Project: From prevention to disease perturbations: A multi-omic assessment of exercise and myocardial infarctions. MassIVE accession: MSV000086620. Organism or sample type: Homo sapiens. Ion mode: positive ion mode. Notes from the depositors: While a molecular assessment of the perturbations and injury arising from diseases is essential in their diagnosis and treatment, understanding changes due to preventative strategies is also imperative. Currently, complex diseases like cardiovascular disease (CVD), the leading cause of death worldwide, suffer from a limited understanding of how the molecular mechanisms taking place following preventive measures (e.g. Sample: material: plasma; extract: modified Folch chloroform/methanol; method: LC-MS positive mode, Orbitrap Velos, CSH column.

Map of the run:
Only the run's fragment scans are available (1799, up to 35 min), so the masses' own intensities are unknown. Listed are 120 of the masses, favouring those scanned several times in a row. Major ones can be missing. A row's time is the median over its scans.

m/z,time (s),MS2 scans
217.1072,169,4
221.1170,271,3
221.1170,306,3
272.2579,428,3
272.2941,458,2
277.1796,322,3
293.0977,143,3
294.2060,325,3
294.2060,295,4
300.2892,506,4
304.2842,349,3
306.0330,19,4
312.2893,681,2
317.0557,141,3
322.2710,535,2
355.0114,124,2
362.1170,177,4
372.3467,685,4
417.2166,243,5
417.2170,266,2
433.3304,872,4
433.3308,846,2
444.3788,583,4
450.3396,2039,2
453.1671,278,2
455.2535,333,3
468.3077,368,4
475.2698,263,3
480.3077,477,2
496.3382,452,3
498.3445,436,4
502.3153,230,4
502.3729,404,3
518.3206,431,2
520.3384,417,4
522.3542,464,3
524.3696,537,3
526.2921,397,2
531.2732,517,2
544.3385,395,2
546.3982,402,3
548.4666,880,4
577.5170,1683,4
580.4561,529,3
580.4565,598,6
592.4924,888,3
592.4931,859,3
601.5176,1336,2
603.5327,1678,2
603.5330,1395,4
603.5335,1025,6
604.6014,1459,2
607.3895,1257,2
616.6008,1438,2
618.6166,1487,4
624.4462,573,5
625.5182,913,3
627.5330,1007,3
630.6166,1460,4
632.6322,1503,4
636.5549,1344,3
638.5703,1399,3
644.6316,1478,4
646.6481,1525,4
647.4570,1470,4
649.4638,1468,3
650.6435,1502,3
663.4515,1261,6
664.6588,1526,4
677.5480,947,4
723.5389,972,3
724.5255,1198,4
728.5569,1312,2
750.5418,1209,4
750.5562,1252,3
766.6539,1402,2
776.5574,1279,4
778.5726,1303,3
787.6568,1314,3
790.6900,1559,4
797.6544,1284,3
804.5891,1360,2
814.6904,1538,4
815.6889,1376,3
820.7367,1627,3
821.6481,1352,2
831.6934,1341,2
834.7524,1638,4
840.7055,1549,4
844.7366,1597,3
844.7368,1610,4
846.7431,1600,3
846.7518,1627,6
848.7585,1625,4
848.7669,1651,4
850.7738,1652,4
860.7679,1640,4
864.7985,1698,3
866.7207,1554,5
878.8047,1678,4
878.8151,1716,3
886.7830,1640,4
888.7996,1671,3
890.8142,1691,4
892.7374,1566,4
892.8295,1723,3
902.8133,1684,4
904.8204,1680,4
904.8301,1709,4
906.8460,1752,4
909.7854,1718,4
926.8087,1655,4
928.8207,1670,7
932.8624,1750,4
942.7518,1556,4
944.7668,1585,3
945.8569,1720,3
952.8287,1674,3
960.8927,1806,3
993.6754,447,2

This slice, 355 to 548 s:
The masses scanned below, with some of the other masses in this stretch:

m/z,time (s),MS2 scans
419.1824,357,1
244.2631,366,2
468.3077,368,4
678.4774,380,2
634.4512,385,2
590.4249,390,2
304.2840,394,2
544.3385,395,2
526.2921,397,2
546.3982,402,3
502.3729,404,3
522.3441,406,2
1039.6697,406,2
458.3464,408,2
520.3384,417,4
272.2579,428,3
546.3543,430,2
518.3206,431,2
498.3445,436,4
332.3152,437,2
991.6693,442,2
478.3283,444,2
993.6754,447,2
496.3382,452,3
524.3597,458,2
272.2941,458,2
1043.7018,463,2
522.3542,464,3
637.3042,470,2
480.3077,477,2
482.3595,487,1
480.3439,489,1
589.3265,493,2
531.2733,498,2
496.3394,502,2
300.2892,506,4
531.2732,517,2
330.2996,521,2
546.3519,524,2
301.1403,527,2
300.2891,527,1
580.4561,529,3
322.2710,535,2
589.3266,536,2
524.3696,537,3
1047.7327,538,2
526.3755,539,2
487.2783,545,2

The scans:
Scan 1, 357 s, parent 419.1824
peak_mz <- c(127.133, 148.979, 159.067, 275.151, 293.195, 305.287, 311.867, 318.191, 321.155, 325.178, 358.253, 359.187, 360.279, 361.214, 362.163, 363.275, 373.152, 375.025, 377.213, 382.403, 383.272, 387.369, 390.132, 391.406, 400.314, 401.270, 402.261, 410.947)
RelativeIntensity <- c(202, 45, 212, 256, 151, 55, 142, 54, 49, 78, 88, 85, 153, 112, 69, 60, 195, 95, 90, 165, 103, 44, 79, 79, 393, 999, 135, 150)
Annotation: Ion formula probably C24H28NaO5+. This ion alone may not settle the call. Some main peaks are unassigned, so the spectrum may be mixed.

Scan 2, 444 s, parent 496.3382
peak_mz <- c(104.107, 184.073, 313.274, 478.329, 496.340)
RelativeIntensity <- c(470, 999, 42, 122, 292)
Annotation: Fragments are those of a lysophosphatidylcholine. Mass fits LPC 16:0, C24H50NO7P, as [M+H]+. Branching and the place of the chain on the backbone are not determined.
Peak formulas, by exact mass:
- 104.107 = C5H14NO+
- 184.073 = C5H15NO4P+
- 313.274 = C19H37O3+ (loss of C5H14NO4P)
- 478.329 = C24H49NO6P+ (loss of H2O)
- 496.340 = C24H51NO7P+ precursor

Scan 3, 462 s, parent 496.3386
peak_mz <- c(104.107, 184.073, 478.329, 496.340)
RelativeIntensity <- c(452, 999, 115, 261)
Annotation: Lipid: LPC 16:0 (C24H50NO7P, [M+H]+).
Peak formulas, by exact mass:
- 104.107 = C5H14NO+
- 184.073 = C5H15NO4P+
- 478.329 = C24H49NO6P+ (loss of H2O)
- 496.340 = C24H51NO7P+ precursor

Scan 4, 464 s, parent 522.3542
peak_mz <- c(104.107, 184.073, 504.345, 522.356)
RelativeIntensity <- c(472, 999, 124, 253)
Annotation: [M+H]+ of LPC 18:1, C26H52NO7P (rule-based lipid annotation).
Peak formulas, by exact mass:
- 104.107 = C5H14NO+
- 184.073 = C5H15NO4P+
- 504.345 = C26H51NO6P+ (loss of H2O)
- 522.356 = C26H53NO7P+ precursor

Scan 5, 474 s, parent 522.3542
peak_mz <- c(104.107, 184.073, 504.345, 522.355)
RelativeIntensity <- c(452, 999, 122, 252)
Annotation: Level 3: LPC 18:1 | C26H52NO7P | [M+H]+.
Peak formulas, by exact mass:
- 104.107 = C5H14NO+
- 184.073 = C5H15NO4P+
- 504.345 = C26H51NO6P+ (loss of H2O)
- 522.355 = C26H53NO7P+ precursor

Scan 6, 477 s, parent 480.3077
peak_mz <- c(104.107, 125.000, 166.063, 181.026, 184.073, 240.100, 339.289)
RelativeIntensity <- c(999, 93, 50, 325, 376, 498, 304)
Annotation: The ion is C23H47NO7P+. Likely class: Glycerophospholipids.
Peak formulas, by exact mass:
- 104.107 = C5H14NO+
- 125.000 = C2H6O4P+
- 166.063 = C5H13NO3P+
- 181.026 = C5H10O5P+
- 184.073 = C5H15NO4P+
- 240.100 = C8H19NO5P+
- 339.289 = C21H39O3+ (loss of C2H8NO4P)

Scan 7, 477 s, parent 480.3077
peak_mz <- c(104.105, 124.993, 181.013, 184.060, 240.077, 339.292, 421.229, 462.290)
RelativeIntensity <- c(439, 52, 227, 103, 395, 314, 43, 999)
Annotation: Ion formula probably C23H47NO7P+.

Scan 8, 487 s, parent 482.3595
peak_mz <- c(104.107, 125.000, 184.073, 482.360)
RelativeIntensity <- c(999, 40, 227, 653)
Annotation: Probably LPC O-16:0, C24H52NO6P, as [M+H]+.
Peak formulas, by exact mass:
- 104.107 = C5H14NO+
- 125.000 = C2H6O4P+
- 184.073 = C5H15NO4P+
- 482.360 = C24H53NO6P+ precursor

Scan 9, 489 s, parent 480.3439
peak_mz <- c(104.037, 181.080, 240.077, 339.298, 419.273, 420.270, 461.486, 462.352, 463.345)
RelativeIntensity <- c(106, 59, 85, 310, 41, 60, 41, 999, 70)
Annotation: The ion is C24H51NO6P+. This scan alone may not settle the call. Some main peaks are unassigned, so the spectrum may be mixed.

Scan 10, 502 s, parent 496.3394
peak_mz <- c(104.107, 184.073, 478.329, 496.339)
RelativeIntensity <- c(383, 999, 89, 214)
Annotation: [M+H]+ of LPC 16:0, C24H50NO7P (rule-based lipid annotation).
Peak formulas, by exact mass:
- 104.107 = C5H14NO+
- 184.073 = C5H15NO4P+
- 478.329 = C24H49NO6P+ (loss of H2O)
- 496.339 = C24H51NO7P+ precursor

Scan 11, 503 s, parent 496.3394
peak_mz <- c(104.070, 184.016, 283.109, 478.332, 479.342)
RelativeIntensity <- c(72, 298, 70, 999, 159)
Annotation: The ion is C24H51NO7P+. This scan alone may not settle the call.

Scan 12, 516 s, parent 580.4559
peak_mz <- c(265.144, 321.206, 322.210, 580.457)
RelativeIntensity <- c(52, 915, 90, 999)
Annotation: Formula candidates: C34H62NO6+, score 0.89. Under C34H62NO6+: fragment formulas: 321.206 C19H29O4+, 265.144 C15H21O4+.

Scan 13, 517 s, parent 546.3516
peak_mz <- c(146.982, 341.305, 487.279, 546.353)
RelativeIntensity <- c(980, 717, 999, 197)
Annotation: Probably LPC 18:0, C26H54NO7P, as [M+Na]+.
Peak formulas, by exact mass:
- 146.982 = C2H5NaO4P+
- 341.305 = C21H41O3+
- 487.279 = C23H45NaO7P+ (loss of C3H9N)
- 546.353 = C26H54NNaO7P+ precursor

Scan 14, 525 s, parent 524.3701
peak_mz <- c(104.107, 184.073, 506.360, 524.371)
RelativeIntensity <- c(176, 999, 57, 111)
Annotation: Lipid: LPC 18:0 (C26H54NO7P, [M+H]+).
Peak formulas, by exact mass:
- 104.107 = C5H14NO+
- 184.073 = C5H15NO4P+
- 506.360 = C26H53NO6P+ (loss of H2O)
- 524.371 = C26H55NO7P+ precursor

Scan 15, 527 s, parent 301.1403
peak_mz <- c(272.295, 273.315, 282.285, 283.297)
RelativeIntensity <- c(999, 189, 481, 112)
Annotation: Ion formula probably C16H22NaO4+. Some main peaks are unassigned, so the spectrum may be mixed.

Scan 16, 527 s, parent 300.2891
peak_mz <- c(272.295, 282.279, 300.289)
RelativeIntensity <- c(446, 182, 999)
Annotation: C18H38NO2+; most likely C18H37NO2 as [M+H]+. No structure assigned.
Peak formulas, by exact mass:
- 272.295 = C17H38NO+ (loss of CO)
- 282.279 = C18H36NO+ (loss of H2O)
- 300.289 = C18H38NO2+ precursor

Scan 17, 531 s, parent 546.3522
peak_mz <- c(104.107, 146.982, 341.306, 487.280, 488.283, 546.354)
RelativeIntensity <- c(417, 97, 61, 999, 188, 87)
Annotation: Lipid LPC 18:0 (C26H54NO7P, [M+Na]+), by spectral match.
Peak formulas, by exact mass:
- 104.107 = C5H14NO+
- 146.982 = C2H5NaO4P+
- 341.306 = C21H41O3+
- 487.280 = C23H45NaO7P+ (loss of C3H9N)
- 546.354 = C26H54NNaO7P+ precursor

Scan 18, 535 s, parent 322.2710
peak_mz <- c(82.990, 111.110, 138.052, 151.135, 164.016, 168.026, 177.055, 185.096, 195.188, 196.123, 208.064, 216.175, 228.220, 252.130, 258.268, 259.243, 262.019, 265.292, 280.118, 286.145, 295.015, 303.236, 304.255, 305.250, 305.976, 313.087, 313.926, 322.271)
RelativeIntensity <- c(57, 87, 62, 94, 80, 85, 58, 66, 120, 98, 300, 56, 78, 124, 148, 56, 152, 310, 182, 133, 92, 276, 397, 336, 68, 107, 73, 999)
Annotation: The ion is C18H37NNaO2+. This ion alone may not settle the call.

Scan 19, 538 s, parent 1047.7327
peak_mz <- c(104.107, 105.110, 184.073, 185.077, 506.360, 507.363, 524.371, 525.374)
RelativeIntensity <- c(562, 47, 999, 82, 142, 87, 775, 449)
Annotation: This mass peaks at the same time as that of scan 14, and together they fit one molecule, C26H54NO7P, as [M+H]+ there and [2M+H]+ here. That would make the ion C52H109N2O14P2+.
Peak formulas, by exact mass:
- 104.107 = C5H14NO+
- 184.073 = C5H15NO4P+
- 506.360 = C26H53NO6P+

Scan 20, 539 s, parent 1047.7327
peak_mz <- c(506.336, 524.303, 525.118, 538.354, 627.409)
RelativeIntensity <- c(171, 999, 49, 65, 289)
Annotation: This mass peaks at the same time as that of scan 14, and together they fit one molecule, C26H54NO7P, as [M+H]+ there and [2M+H]+ here. So this ion is probably C52H109N2O14P2+.

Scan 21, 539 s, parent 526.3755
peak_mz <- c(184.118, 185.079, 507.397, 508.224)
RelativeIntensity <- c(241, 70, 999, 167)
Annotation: Ion formula probably C26H55NO7P+. The selected precursor is its M+2 isotope peak.

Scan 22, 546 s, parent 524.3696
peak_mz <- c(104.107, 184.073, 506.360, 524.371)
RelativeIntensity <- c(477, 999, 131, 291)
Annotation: Lipid: LPC 18:0 (C26H54NO7P, [M+H]+).
Peak formulas, by exact mass:
- 104.107 = C5H14NO+
- 184.073 = C5H15NO4P+
- 506.360 = C26H53NO6P+ (loss of H2O)
- 524.371 = C26H55NO7P+ precursor

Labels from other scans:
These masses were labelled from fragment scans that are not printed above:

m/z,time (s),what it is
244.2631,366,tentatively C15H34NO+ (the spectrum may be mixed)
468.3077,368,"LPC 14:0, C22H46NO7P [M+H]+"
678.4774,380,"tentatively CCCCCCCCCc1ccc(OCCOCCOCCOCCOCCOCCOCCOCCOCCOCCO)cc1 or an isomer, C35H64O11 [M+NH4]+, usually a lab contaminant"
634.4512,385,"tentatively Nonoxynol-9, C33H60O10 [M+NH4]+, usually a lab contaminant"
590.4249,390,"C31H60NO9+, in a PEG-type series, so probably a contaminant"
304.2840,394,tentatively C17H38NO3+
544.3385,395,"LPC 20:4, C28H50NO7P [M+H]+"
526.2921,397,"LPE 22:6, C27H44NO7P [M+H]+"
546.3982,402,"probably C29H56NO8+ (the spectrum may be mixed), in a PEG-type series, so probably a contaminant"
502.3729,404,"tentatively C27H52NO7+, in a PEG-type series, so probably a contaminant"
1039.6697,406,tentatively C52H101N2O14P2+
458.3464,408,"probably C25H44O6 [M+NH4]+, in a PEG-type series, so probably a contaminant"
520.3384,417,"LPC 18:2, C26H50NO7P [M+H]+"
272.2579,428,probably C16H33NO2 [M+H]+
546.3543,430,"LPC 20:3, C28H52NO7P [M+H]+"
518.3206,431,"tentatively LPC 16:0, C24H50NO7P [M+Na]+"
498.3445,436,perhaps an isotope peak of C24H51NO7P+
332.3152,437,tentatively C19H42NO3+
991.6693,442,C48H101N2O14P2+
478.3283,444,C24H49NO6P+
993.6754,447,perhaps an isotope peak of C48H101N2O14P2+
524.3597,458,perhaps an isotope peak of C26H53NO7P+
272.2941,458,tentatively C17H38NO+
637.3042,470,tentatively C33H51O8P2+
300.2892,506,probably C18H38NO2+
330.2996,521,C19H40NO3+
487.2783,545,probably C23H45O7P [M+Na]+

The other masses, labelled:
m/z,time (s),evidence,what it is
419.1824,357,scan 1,tentatively C24H28NaO5+ (the spectrum may be mixed)
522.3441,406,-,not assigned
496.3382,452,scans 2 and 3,"LPC 16:0, C24H50NO7P [M+H]+"
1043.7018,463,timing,probably [2M+H]+ of the molecule that gives 522.3542 (LPC 18:1)
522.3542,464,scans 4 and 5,"LPC 18:1, C26H52NO7P [M+H]+"
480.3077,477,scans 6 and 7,C23H47NO7P+
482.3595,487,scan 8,"likely LPC O-16:0, C24H52NO6P [M+H]+"
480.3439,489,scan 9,probably C24H51NO6P+ (the spectrum may be mixed)
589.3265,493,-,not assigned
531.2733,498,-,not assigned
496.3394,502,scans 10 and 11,"LPC 16:0, C24H50NO7P [M+H]+"
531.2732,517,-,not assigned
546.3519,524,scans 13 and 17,"likely LPC 18:0, C26H54NO7P [M+Na]+"
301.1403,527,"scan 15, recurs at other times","tentatively C16H22NaO4+ (the spectrum may be mixed) (perhaps background, or a peak's tail)"
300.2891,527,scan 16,probably C18H37NO2 [M+H]+
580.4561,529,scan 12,not assigned
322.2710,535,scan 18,probably C18H37NNaO2+
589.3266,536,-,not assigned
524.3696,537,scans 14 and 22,"LPC 18:0, C26H54NO7P [M+H]+"
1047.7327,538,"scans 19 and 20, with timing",probably [2M+H]+ of the molecule that gives 524.3696 (LPC 18:0)
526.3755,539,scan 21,perhaps an isotope peak of C26H55NO7P+

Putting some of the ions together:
- At 464 s, 2 masses probably come from one molecule, LPC 18:1 (C26H52NO7P): 522.3542 [M+H]+ and 1043.7018 [2M+H]+.
- At 537 s, 2 masses probably come from one molecule, LPC 18:0 (C26H54NO7P): 524.3696 [M+H]+ and 1047.7327 [2M+H]+.